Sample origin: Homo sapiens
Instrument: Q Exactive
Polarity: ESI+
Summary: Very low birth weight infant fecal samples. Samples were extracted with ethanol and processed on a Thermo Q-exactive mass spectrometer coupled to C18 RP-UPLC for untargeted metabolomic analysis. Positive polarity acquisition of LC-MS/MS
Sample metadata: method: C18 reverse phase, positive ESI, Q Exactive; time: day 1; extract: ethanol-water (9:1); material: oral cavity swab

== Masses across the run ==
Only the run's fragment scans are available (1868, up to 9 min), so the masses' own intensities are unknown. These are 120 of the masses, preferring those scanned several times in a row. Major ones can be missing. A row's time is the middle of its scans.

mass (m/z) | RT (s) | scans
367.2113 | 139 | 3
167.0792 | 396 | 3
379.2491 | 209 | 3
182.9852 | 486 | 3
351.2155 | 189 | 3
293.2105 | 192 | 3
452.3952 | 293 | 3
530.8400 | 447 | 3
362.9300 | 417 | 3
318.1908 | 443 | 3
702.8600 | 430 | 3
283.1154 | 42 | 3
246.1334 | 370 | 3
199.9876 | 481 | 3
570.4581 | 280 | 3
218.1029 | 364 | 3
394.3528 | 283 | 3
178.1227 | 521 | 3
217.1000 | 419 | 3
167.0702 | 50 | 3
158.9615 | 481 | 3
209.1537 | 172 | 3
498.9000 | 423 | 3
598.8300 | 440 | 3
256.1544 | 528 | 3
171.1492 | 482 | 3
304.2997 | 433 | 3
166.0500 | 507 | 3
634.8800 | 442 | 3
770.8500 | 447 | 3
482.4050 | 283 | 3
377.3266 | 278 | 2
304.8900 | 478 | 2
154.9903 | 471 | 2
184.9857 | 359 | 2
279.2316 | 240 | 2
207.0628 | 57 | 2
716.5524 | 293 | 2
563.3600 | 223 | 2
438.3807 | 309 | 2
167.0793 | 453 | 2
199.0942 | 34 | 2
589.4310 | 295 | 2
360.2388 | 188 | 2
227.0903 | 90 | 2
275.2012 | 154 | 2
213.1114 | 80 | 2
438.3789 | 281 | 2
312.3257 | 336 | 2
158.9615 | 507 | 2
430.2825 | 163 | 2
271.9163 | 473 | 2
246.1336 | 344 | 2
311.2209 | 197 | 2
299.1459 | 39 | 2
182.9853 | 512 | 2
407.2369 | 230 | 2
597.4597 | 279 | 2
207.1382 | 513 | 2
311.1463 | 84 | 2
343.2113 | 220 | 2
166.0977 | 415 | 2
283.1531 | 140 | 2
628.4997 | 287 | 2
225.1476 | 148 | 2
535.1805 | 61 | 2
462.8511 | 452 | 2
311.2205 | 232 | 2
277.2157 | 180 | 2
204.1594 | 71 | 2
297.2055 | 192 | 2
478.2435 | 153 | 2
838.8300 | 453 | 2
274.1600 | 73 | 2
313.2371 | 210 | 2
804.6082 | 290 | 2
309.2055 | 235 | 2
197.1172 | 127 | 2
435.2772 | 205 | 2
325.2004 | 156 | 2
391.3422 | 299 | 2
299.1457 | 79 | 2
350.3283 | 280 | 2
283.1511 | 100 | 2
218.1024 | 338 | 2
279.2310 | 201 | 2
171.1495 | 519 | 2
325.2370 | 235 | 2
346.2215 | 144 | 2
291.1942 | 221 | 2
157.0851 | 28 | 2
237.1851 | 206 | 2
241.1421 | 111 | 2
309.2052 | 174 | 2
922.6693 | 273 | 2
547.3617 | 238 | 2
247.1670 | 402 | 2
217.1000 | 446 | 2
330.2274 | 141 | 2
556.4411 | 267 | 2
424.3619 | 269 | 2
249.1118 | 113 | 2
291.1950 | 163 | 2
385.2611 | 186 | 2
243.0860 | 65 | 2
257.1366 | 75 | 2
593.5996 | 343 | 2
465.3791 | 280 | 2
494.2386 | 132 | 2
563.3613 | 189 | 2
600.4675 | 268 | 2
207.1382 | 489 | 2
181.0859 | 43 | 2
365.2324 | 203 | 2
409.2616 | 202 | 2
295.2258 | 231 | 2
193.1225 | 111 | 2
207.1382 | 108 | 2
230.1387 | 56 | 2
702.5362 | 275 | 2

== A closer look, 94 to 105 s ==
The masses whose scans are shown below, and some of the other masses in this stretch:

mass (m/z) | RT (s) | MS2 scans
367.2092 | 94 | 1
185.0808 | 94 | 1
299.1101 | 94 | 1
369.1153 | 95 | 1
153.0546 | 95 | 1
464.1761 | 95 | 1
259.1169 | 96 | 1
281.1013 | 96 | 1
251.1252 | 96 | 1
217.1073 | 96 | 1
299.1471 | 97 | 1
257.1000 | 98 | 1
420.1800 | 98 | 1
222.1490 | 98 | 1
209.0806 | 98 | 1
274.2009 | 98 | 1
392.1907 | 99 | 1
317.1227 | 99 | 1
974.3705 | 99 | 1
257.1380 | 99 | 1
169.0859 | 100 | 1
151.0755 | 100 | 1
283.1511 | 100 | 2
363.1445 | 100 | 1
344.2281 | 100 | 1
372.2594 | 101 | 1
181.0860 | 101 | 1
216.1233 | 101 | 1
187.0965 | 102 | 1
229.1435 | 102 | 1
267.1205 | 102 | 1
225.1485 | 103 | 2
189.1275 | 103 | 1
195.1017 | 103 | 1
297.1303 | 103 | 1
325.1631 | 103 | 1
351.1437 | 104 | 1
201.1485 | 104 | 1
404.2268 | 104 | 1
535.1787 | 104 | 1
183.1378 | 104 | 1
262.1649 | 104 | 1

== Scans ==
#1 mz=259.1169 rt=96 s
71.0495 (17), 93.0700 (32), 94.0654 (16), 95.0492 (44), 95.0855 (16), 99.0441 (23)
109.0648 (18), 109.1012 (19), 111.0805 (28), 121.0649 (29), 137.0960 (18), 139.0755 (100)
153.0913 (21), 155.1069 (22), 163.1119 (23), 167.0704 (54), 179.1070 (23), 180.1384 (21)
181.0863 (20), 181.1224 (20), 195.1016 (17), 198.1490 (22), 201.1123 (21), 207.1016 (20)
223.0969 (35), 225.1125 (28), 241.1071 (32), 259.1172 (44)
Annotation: Formula only (level 4): C12H18O6, [M+H]+.
Peaks: 71.0495 C4H7O+ (C8H12O5 lost); 93.0700 C7H9+ (C5H10O6 lost); 95.0492 C6H7O+ (C6H12O5 lost); 95.0855 C7H11+ (C5H8O6 lost); 99.0441 C5H7O2+ (C7H12O4 lost); 109.0648 C7H9O+ (C5H10O5 lost); 109.1012 C8H13+ (C4H6O6 lost); 111.0805 C7H11O+ (C5H8O5 lost); 121.0649 C8H9O+ (C4H10O5 lost); 137.0960 C9H13O+ (C3H6O5 lost); 139.0755 C8H11O2+ (C4H8O4 lost); 153.0913 C9H13O2+ (C3H6O4 lost); 155.1069 C9H15O2+ (C3H4O4 lost); 163.1119 C11H15O+ (CH4O5 lost); 167.0704 C9H11O3+ (C3H8O3 lost); 179.1070 C11H15O2+ (CH4O4 lost); 181.0863 C10H13O3+ (C2H6O3 lost); 181.1224 C11H17O2+ (CH2O4 lost); 195.1016 C11H15O3+ (CH2O2 + H2O lost); 201.1123 C10H17O4+ (C2H2O2 lost); 223.0969 C12H15O4+ (2 H2O lost); 241.1071 C12H17O5+ (H2O lost); 259.1172 precursor

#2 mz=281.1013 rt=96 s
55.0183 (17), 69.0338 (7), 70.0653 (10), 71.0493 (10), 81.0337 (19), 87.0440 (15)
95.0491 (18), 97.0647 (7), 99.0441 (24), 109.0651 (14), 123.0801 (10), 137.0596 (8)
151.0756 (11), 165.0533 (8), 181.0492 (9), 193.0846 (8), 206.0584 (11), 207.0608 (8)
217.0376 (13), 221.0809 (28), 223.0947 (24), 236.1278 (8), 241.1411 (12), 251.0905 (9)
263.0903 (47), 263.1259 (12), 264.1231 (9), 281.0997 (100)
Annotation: Level 4: C14H17O6+.
Peaks: 55.0183 C3H3O+; 69.0338 C4H5O+; 71.0493 C4H7O+; 81.0337 C5H5O+; 87.0440 C4H7O2+ (C10H10O4 lost); 95.0491 C6H7O+ (C8H10O5 lost); 97.0647 C6H9O+ (C8H8O5 lost); 99.0441 C5H7O2+ (C9H10O4 lost); 109.0651 C7H9O+ (C7H8O5 lost); 137.0596 C8H9O2+ (C6H8O4 lost); 151.0756 C9H11O2+ (C5H6O4 lost); 181.0492 C9H9O4+ (C5H8O2 lost); 206.0584 C11H10O4+•; 221.0809 C12H13O4+ (C2H4O2 lost); 251.0905 C13H15O5+ (CH2O lost); 263.0903 C14H15O5+ (H2O lost); 281.0997 precursor

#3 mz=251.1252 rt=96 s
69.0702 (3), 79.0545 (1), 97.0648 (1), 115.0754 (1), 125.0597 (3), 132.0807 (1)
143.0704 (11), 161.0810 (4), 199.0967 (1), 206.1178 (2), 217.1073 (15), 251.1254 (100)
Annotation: Ion formula probably C12H20NaO4+. Estimated probability 0.59.
Peaks: 69.0702 C5H9+ (C7H11NaO4 lost); 97.0648 C6H9O+ (C6H11NaO3 lost); 115.0754 C6H11O2+ (C6H9NaO2 lost); 125.0597 C7H9O2+ (C5H11NaO2 lost); 143.0704 C7H11O3+ (C5H9NaO lost); 161.0810 C7H13O4+ (C5H7Na lost); 199.0967 C10H15O4+ (C2H5Na lost); 251.1254 precursor

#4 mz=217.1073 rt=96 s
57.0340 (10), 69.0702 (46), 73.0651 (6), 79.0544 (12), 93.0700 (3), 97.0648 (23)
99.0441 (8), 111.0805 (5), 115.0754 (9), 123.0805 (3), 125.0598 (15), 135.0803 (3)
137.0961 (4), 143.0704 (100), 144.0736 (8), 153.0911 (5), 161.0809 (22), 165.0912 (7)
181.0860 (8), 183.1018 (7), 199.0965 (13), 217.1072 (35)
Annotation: Ion formula probably C10H17O5+. Estimated probability 0.59.
Peaks: 57.0340 C3H5O+ (C7H12O4 lost); 69.0702 C5H9+ (C5H8O5 lost); 73.0651 C4H9O+ (C6H8O4 lost); 79.0544 C6H7+ (C4H10O5 lost); 97.0648 C6H9O+ (C4H8O4 lost); 99.0441 C5H7O2+ (C5H10O3 lost); 111.0805 C7H11O+ (C3H6O4 lost); 115.0754 C6H11O2+ (C4H6O3 lost); 125.0598 C7H9O2+ (C3H8O3 lost); 137.0961 C9H13O+ (CH4O4 lost); 143.0704 C7H11O3+ (C3H6O2 lost); 153.0911 C9H13O2+ (CH2O2 + H2O lost); 161.0809 C7H13O4+ (C3H4O lost); 181.0860 C10H13O3+ (2 H2O lost); 199.0965 C10H15O4+ (H2O lost); 217.1072 precursor

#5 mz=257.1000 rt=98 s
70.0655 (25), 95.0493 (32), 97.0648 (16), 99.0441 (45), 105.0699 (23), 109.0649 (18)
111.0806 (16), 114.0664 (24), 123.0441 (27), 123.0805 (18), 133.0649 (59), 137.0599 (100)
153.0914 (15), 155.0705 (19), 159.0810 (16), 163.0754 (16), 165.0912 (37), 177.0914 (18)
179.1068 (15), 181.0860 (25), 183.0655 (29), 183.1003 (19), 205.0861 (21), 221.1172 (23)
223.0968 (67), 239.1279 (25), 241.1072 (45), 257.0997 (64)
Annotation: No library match. Formula: undetermined. Mass differences fit C2H2O3 to 183.1003. Fragments with one fitting formula: 111.0806 C7H11O+, 105.0699 C8H9+, 99.0441 C5H7O2+, 95.0493 C6H7O+, 70.0655 C4H8N+. Commonly read as 70.0655 (proline immonium), though other structures fit.

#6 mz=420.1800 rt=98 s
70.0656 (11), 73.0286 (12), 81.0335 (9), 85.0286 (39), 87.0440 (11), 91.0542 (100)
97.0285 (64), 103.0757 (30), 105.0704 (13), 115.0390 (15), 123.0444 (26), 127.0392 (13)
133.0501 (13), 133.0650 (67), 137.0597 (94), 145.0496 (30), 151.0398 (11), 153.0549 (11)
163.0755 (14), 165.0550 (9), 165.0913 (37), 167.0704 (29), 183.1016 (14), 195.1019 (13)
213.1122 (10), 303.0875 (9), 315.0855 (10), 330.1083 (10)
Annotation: Ion formula probably C25H26NO5+. Estimated probability 0.60.
Peaks: 70.0656 C4H8N+; 73.0286 C3H5O2+; 81.0335 C5H5O+; 85.0286 C4H5O2+; 87.0440 C4H7O2+; 91.0542 C7H7+; 97.0285 C5H5O2+; 103.0757 C5H11O2+; 105.0704 C8H9+; 115.0390 C5H7O3+; 123.0444 C7H7O2+; 127.0392 C6H7O3+; 133.0501 C5H9O4+; 133.0650 C9H9O+; 137.0597 C8H9O2+; 145.0496 C6H9O4+; 151.0398 C8H7O3+; 153.0549 C8H9O3+; 163.0755 C10H11O2+; 165.0550 C9H9O3+; 165.0913 C10H13O2+; 167.0704 C9H11O3+; 183.1016 C10H15O3+; 195.1019 C11H15O3+; 213.1122 C11H17O4+

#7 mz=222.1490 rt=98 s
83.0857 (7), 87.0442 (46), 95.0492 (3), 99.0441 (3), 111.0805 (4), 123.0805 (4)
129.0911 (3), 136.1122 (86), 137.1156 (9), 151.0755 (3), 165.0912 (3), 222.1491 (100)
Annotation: Ion formula C13H20NO2+; adduct and structure open. Estimated probability 1.00.
Peaks: 83.0857 C6H11+ (C7H9NO2 lost); 87.0442 C4H7O2+ (C9H13N lost); 111.0805 C7H11O+ (C6H9NO lost); 136.1122 C9H14N+ (C4H6O2 lost); 165.0912 C10H13O2+ (C3H7N lost); 222.1491 precursor

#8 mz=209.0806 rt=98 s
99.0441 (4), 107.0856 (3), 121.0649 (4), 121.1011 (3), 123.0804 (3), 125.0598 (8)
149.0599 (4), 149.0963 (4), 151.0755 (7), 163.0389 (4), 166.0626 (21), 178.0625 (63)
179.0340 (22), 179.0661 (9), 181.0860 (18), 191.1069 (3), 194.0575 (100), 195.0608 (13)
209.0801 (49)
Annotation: Ion formula probably C11H13O4+. Estimated probability 0.88.
Peaks: 121.0649 C8H9O+ (C3H4O3 lost); 125.0598 C7H9O2+ (C4H4O2 lost); 149.0599 C9H9O2+ (C2H4O2 lost); 151.0755 C9H11O2+ (C2H2O2 lost); 166.0626 C9H10O3+•; 178.0625 C10H10O3+•; 179.0340 C9H7O4+ (C2H6 lost); 181.0860 C10H13O3+ (CO lost); 194.0575 C10H10O4+•; 209.0801 precursor

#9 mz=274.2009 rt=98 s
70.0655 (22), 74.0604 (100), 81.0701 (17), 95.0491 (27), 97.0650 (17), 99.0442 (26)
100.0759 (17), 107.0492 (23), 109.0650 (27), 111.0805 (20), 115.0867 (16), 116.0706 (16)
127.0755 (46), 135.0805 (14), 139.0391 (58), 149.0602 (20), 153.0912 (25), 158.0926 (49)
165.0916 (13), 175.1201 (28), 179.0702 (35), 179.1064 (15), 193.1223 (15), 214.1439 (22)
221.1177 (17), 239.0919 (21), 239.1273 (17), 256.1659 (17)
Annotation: Ion formula probably C14H28NO4+. This scan alone may not settle the call. Estimated probability 0.79.
Peaks: 81.0701 C6H9+ (C8H19NO4 lost); 95.0491 C6H7O+; 97.0650 C6H9O+ (C8H19NO3 lost); 99.0442 C5H7O2+ (C9H21NO2 lost); 107.0492 C7H7O+; 109.0650 C7H9O+; 111.0805 C7H11O+ (C7H17NO3 lost); 127.0755 C7H11O2+ (C7H17NO2 lost); 135.0805 C9H11O+; 139.0391 C7H7O3+; 149.0602 C9H9O2+; 179.1064 C11H15O2+; 193.1223 C12H17O2+; 214.1439 C11H20NO3+ (C3H8O lost)

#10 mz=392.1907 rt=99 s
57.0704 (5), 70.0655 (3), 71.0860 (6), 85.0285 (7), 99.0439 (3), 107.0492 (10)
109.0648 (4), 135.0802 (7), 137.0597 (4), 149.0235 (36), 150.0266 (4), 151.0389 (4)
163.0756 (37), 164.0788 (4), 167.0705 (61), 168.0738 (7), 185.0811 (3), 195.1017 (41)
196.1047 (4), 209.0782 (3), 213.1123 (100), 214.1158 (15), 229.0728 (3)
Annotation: Tentatively Dihydrosyringin, COc1cc(CCCO)cc(OC)c1OC1OC(CO)C(O)C(O)C1O or a related isomer (C17H26O9, [M+NH4]+). Estimated probability 0.62.
Peaks: 57.0704 C4H9+; 71.0860 C5H11+; 85.0285 C4H5O2+; 107.0492 C7H7O+; 135.0802 C9H11O+; 149.0235 C8H5O3+; 151.0389 C8H7O3+; 163.0756 C10H11O2+; 167.0705 C9H11O3+; 195.1017 C11H15O3+ (C6H15NO6 lost); 213.1123 C11H17O4+ (C6H13NO5 lost)

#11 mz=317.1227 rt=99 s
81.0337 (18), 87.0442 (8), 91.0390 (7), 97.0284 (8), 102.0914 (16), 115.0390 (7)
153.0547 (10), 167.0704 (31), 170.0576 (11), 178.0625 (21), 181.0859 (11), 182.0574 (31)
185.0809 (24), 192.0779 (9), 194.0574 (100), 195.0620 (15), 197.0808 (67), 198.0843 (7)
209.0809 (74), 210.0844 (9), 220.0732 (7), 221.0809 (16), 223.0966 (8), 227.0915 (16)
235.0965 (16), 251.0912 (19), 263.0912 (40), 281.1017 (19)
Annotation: C14H21O8+; most likely C14H20O8 as [M+H]+. No structure assigned. Estimated probability 0.97.
Peaks: 81.0337 C5H5O+; 87.0442 C4H7O2+; 91.0390 C3H7O3+; 97.0284 C5H5O2+; 115.0390 C5H7O3+; 153.0547 C8H9O3+ (C6H12O5 lost); 167.0704 C9H11O3+ (C5H10O5 lost); 170.0576 C8H10O4+•; 178.0625 C10H10O3+•; 181.0859 C10H13O3+ (C4H8O5 lost); 182.0574 C9H10O4+•; 185.0809 C9H13O4+ (C5H8O4 lost); 194.0574 C10H10O4+•; 197.0808 C10H13O4+ (C4H8O4 lost); 209.0809 C11H13O4+ (C3H8O4 lost); 221.0809 C12H13O4+; 223.0966 C12H15O4+ (C2H6O4 lost); 227.0915 C11H15O5+ (C3H6O3 lost); 235.0965 C13H15O4+; 251.0912 C13H15O5+; 263.0912 C14H15O5+ (3 H2O lost); 281.1017 C14H17O6+ (2 H2O lost)

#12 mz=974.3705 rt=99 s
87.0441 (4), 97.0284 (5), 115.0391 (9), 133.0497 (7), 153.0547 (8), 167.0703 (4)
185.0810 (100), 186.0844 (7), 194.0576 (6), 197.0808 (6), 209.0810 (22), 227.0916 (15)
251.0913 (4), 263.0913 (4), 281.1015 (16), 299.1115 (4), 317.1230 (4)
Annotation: Ion formula probably C40H64NO26+. Estimated probability 0.67.
Peaks: 97.0284 C5H5O2+; 115.0391 C5H7O3+; 133.0497 C5H9O4+; 153.0547 C8H9O3+; 185.0810 C9H13O4+; 197.0808 C10H13O4+; 209.0810 C11H13O4+; 227.0916 C11H15O5+; 251.0913 C13H15O5+; 263.0913 C14H15O5+; 281.1015 C14H17O6+; 299.1115 C14H19O7+; 317.1230 C14H21O8+

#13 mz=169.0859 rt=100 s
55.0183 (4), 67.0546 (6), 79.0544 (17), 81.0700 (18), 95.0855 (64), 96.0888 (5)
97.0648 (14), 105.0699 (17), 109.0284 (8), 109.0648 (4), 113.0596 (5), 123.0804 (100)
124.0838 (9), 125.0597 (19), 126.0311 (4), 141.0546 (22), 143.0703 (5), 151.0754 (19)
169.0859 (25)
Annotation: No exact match. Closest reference: Terrein, CCCC1CC(=O)C(=O)C1=O ([M+H]+ 155.0703), shifted by +14.0157 (+CH2). So [M+H]+ of C9H12O3. Treat the relationship as a lead only.
Peaks: 55.0183 C3H3O+ (C6H10O2 lost); 67.0546 C5H7+ (C4H6O3 lost); 79.0544 C6H7+ (C3H6O3 lost); 81.0700 C6H9+ (C3H4O3 lost); 95.0855 C7H11+ (C2H2O3 lost); 97.0648 C6H9O+ (C3H4O2 lost); 105.0699 C8H9+ (CH2O2 + H2O lost); 109.0284 C6H5O2+ (C3H8O lost); 109.0648 C7H9O+ (C2H4O2 lost); 125.0597 C7H9O2+ (C2H4O lost); 151.0754 C9H11O2+ (H2O lost); 169.0859 precursor

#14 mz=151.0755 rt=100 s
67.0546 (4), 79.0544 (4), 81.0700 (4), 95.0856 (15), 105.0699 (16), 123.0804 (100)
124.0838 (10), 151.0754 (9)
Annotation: Elutes with scan 13, and together they fit one molecule, C9H12O3, as [M+H]+ there and [M+H-H2O]+ here. The ion is then C9H11O2+.
Peaks: 67.0546 C5H7+ (C4H4O2 lost); 79.0544 C6H7+ (C3H4O2 lost); 95.0856 C7H11+ (C2O2 lost); 105.0699 C8H9+ (CH2O2 lost); 151.0754 precursor

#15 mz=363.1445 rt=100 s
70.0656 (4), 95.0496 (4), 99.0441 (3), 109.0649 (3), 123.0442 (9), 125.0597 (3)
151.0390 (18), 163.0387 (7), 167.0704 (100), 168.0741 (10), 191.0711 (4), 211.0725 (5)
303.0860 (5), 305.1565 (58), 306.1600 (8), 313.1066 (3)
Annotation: C19H23O7+; most likely C19H22O7 as [M+H]+. No structure assigned. Estimated probability 0.89.
Peaks: 95.0496 C6H7O+; 123.0442 C7H7O2+; 151.0390 C8H7O3+; 163.0387 C9H7O3+; 167.0704 C9H11O3+ (C10H12O4 lost); 303.0860 C16H15O6+ (C3H8O lost)

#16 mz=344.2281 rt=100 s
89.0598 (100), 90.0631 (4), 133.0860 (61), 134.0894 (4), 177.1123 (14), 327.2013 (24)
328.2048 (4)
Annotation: C14H30O8, seen as [M+NH4]+; assigned to heptaethylene glycol, OCCOCCOCCOCCOCCOCCOCCO. Estimated probability 0.96.
Possible structures for C14H30O8 [M+NH4]+ (probability): heptaethylene glycol, OCCOCCOCCOCCOCCOCCOCCO, p=0.96; other, p=0.04
Peaks: 89.0598 C4H9O2+ (*CCOCCO); 133.0860 C6H13O3+ (*CCOCCOCCO); 177.1123 C8H17O4+ (*CCOCCOCCOCCO); 327.2013 C14H31O8+ (NH3 lost)

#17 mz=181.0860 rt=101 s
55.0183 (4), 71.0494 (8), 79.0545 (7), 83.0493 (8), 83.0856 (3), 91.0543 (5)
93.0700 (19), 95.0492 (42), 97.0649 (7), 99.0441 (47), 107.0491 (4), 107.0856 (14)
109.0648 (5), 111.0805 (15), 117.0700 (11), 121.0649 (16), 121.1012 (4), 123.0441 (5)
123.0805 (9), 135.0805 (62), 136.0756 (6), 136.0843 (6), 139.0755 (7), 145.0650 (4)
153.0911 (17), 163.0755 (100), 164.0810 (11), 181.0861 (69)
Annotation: Ion formula C10H13O3+; adduct and structure open. Estimated probability 1.00.
Peaks: 55.0183 C3H3O+ (C7H10O2 lost); 71.0494 C4H7O+ (C6H6O2 lost); 79.0545 C6H7+ (C4H6O3 lost); 83.0493 C5H7O+ (C5H6O2 lost); 91.0543 C7H7+ (C3H6O3 lost); 93.0700 C7H9+ (C3H4O3 lost); 95.0492 C6H7O+ (C4H6O2 lost); 97.0649 C6H9O+ (C4H4O2 lost); 99.0441 C5H7O2+ (C5H6O lost); 107.0856 C8H11+ (C2H2O3 lost); 109.0648 C7H9O+ (C3H4O2 lost); 111.0805 C7H11O+ (C3H2O2 lost); 117.0700 C9H9+ (CH2O2 + H2O lost); 121.0649 C8H9O+ (C2H4O2 lost); 123.0441 C7H7O2+ (C3H6O lost); 135.0805 C9H11O+ (CH2O2 lost); 139.0755 C8H11O2+ (C2H2O lost); 145.0650 C10H9O+ (2 H2O lost); 153.0911 C9H13O2+ (CO lost); 163.0755 C10H11O2+ (H2O lost); 181.0861 precursor

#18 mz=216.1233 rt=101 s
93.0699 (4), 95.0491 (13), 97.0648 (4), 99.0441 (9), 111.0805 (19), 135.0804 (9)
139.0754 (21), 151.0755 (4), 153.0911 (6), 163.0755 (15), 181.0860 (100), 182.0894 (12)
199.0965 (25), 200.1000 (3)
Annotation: C10H18NO4+; most likely C10H14O4 as [M+NH4]+. No structure assigned. Estimated probability 0.98.
Possible structures for C10H14O4 [M+NH4]+ (probability): 1-(2-methyl-5-oxooxolan-2-yl)pentane-1,4-dione, CC(=O)CCC(=O)C1(C)CCC(=O)O1, p=0.15; 5-methyl-5-[(5-oxooxolan-2-yl)methyl]oxolan-2-one, CC1(CC2CCC(=O)O2)CCC(=O)O1, p=0.03; other, p=0.82
Peaks: 95.0491 C6H7O+ (C4H11NO3 lost); 99.0441 C5H7O2+ (C5H11NO2 lost); 111.0805 C7H11O+ (C3H7NO3 lost); 135.0804 C9H11O+; 139.0754 C8H11O2+ (C2H7NO2 lost); 151.0755 C9H11O2+; 153.0911 C9H13O2+ (CH5NO2 lost); 163.0755 C10H11O2+ (2 H2O + NH3 lost); 181.0860 C10H13O3+ (H2O + NH3 lost); 199.0965 C10H15O4+ (NH3 lost)

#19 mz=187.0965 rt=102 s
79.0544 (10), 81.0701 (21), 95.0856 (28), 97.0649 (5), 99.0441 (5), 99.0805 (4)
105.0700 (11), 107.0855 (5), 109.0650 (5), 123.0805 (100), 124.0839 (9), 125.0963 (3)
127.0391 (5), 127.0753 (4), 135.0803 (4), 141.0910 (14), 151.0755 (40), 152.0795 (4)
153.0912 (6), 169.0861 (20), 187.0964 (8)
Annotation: C9H15O4+; most likely C9H14O4 as [M+H]+. No structure assigned. Estimated probability 0.82.
Peaks: 79.0544 C6H7+ (C3H8O4 lost); 81.0701 C6H9+ (C3H6O4 lost); 95.0856 C7H11+ (C2H4O4 lost); 97.0649 C6H9O+ (C3H6O3 lost); 99.0441 C5H7O2+ (C4H8O2 lost); 105.0700 C8H9+; 107.0855 C8H11+ (CH4O4 lost); 109.0650 C7H9O+ (C2H6O3 lost); 127.0391 C6H7O3+ (C3H8O lost); 141.0910 C8H13O2+ (CH2O2 lost); 151.0755 C9H11O2+ (2 H2O lost); 169.0861 C9H13O3+ (H2O lost); 187.0964 precursor

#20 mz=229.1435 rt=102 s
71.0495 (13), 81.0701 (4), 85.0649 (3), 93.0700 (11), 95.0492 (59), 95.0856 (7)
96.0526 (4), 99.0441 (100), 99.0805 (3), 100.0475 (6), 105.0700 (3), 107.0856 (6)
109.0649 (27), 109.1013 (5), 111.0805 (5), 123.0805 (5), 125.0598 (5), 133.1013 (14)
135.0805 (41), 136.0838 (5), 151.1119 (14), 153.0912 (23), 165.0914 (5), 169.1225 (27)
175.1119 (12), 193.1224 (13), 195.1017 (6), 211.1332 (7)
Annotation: C12H21O4+; most likely C12H20O4 as [M+H]+. No structure assigned. Estimated probability 0.96.
Peaks: 71.0495 C4H7O+ (C8H14O3 lost); 93.0700 C7H9+ (C5H12O4 lost); 95.0492 C6H7O+ (C6H14O3 lost); 95.0856 C7H11+ (C5H10O4 lost); 99.0441 C5H7O2+ (C7H14O2 lost); 107.0856 C8H11+ (C4H10O4 lost); 109.0649 C7H9O+ (C5H12O3 lost); 109.1013 C8H13+ (C4H8O4 lost); 111.0805 C7H11O+ (C5H10O3 lost); 125.0598 C7H9O2+ (C5H12O2 lost); 133.1013 C10H13+; 135.0805 C9H11O+; 151.1119 C10H15O+ (C2H6O3 lost); 153.0912 C9H13O2+ (C3H8O2 lost); 165.0914 C10H13O2+; 169.1225 C10H17O2+ (C2H4O2 lost); 175.1119 C12H15O+ (3 H2O lost); 193.1224 C12H17O2+ (2 H2O lost); 195.1017 C11H15O3+; 211.1332 C12H19O3+ (H2O lost)

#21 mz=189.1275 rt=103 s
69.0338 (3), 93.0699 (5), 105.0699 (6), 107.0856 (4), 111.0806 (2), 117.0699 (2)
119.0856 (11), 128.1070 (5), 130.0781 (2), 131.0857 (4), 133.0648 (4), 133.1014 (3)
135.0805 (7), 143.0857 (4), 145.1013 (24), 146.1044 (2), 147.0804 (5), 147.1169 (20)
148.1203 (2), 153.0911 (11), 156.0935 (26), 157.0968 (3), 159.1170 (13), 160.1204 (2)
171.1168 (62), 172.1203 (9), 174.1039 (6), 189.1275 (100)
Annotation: Ion formula C13H17O+; adduct and structure open. Estimated probability 1.00.
Peaks: 69.0338 C4H5O+ (C9H12 lost); 93.0699 C7H9+ (C6H8O lost); 105.0699 C8H9+ (C5H8O lost); 107.0856 C8H11+ (C5H6O lost); 119.0856 C9H11+ (C4H6O lost); 131.0857 C10H11+ (C3H6O lost); 133.0648 C9H9O+ (C4H8 lost); 133.1014 C10H13+ (C3H4O lost); 135.0805 C9H11O+ (C4H6 lost); 143.0857 C11H11+ (C2H6O lost); 145.1013 C11H13+ (C2H4O lost); 147.0804 C10H11O+ (C3H6 lost); 147.1169 C11H15+ (C2H2O lost); 156.0935 C12H12+•; 159.1170 C12H15+ (CH2O lost); 171.1168 C13H15+ (H2O lost); 189.1275 precursor

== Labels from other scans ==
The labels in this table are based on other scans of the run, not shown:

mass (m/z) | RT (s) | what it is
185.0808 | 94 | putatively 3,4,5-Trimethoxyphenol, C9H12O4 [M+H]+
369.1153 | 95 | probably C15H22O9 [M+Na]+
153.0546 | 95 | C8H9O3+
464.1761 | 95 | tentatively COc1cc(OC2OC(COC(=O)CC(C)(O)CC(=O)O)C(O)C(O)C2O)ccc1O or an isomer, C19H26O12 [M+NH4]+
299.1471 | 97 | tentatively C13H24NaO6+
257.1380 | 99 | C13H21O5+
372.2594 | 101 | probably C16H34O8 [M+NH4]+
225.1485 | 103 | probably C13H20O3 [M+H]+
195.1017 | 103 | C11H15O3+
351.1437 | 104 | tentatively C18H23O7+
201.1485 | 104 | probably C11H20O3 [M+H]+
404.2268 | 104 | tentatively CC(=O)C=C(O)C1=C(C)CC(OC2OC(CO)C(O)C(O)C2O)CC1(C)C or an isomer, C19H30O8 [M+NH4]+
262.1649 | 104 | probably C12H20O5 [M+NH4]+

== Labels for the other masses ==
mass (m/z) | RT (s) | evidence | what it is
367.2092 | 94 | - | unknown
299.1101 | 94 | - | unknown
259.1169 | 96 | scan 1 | probably C12H18O6 [M+H]+
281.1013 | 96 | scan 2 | C14H17O6+
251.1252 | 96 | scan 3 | tentatively C12H20NaO4+
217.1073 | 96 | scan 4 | tentatively C10H17O5+
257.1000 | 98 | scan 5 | unknown
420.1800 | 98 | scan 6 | tentatively C25H26NO5+
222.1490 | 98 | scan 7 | C13H20NO2+
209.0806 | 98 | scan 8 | tentatively C11H13O4+
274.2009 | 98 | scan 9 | tentatively C14H28NO4+
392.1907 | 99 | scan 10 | tentatively Dihydrosyringin or an isomer, C17H26O9 [M+NH4]+
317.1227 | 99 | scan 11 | probably C14H20O8 [M+H]+
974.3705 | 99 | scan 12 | tentatively C40H64NO26+
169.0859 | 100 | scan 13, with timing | probably [M+H-H2O]+ of the molecule that gives 187.0965 (C9H14O4)
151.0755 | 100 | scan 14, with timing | probably [M+H-2H2O]+ of the molecule that gives 187.0965 (C9H14O4)
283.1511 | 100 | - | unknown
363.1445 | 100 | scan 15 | probably C19H22O7 [M+H]+
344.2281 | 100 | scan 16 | heptaethylene glycol, C14H30O8 [M+NH4]+, usually a lab contaminant
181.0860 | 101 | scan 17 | C10H13O3+
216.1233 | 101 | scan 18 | probably C10H14O4 [M+NH4]+
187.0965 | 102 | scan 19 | probably C9H14O4 [M+H]+
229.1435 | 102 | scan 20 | probably C12H20O4 [M+H]+
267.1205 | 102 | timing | probably [M+Na]+ of the molecule that gives 262.1649 (C12H20O5)
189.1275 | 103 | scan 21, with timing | probably [M+H-2H2O]+ of the molecule that gives 225.1485 (C13H20O3)
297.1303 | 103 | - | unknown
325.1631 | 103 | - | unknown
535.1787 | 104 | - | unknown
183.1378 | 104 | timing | probably [M+H-H2O]+ of the molecule that gives 201.1485 (C11H20O3)

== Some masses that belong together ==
- At 102 s, 3 masses probably come from one molecule, C9H14O4: 187.0965 [M+H]+, 169.0859 [M+H-H2O]+ and 151.0755 [M+H-2H2O]+.
- At 103 s, 2 masses probably come from one molecule, C13H20O3: 225.1485 [M+H]+ and 189.1275 [M+H-2H2O]+.
- At 104 s, 2 masses probably come from one molecule, C11H20O3: 201.1485 [M+H]+ and 183.1378 [M+H-H2O]+.
- At 104 s, 2 masses probably come from one molecule, C12H20O5: 262.1649 [M+NH4]+ and 267.1205 [M+Na]+.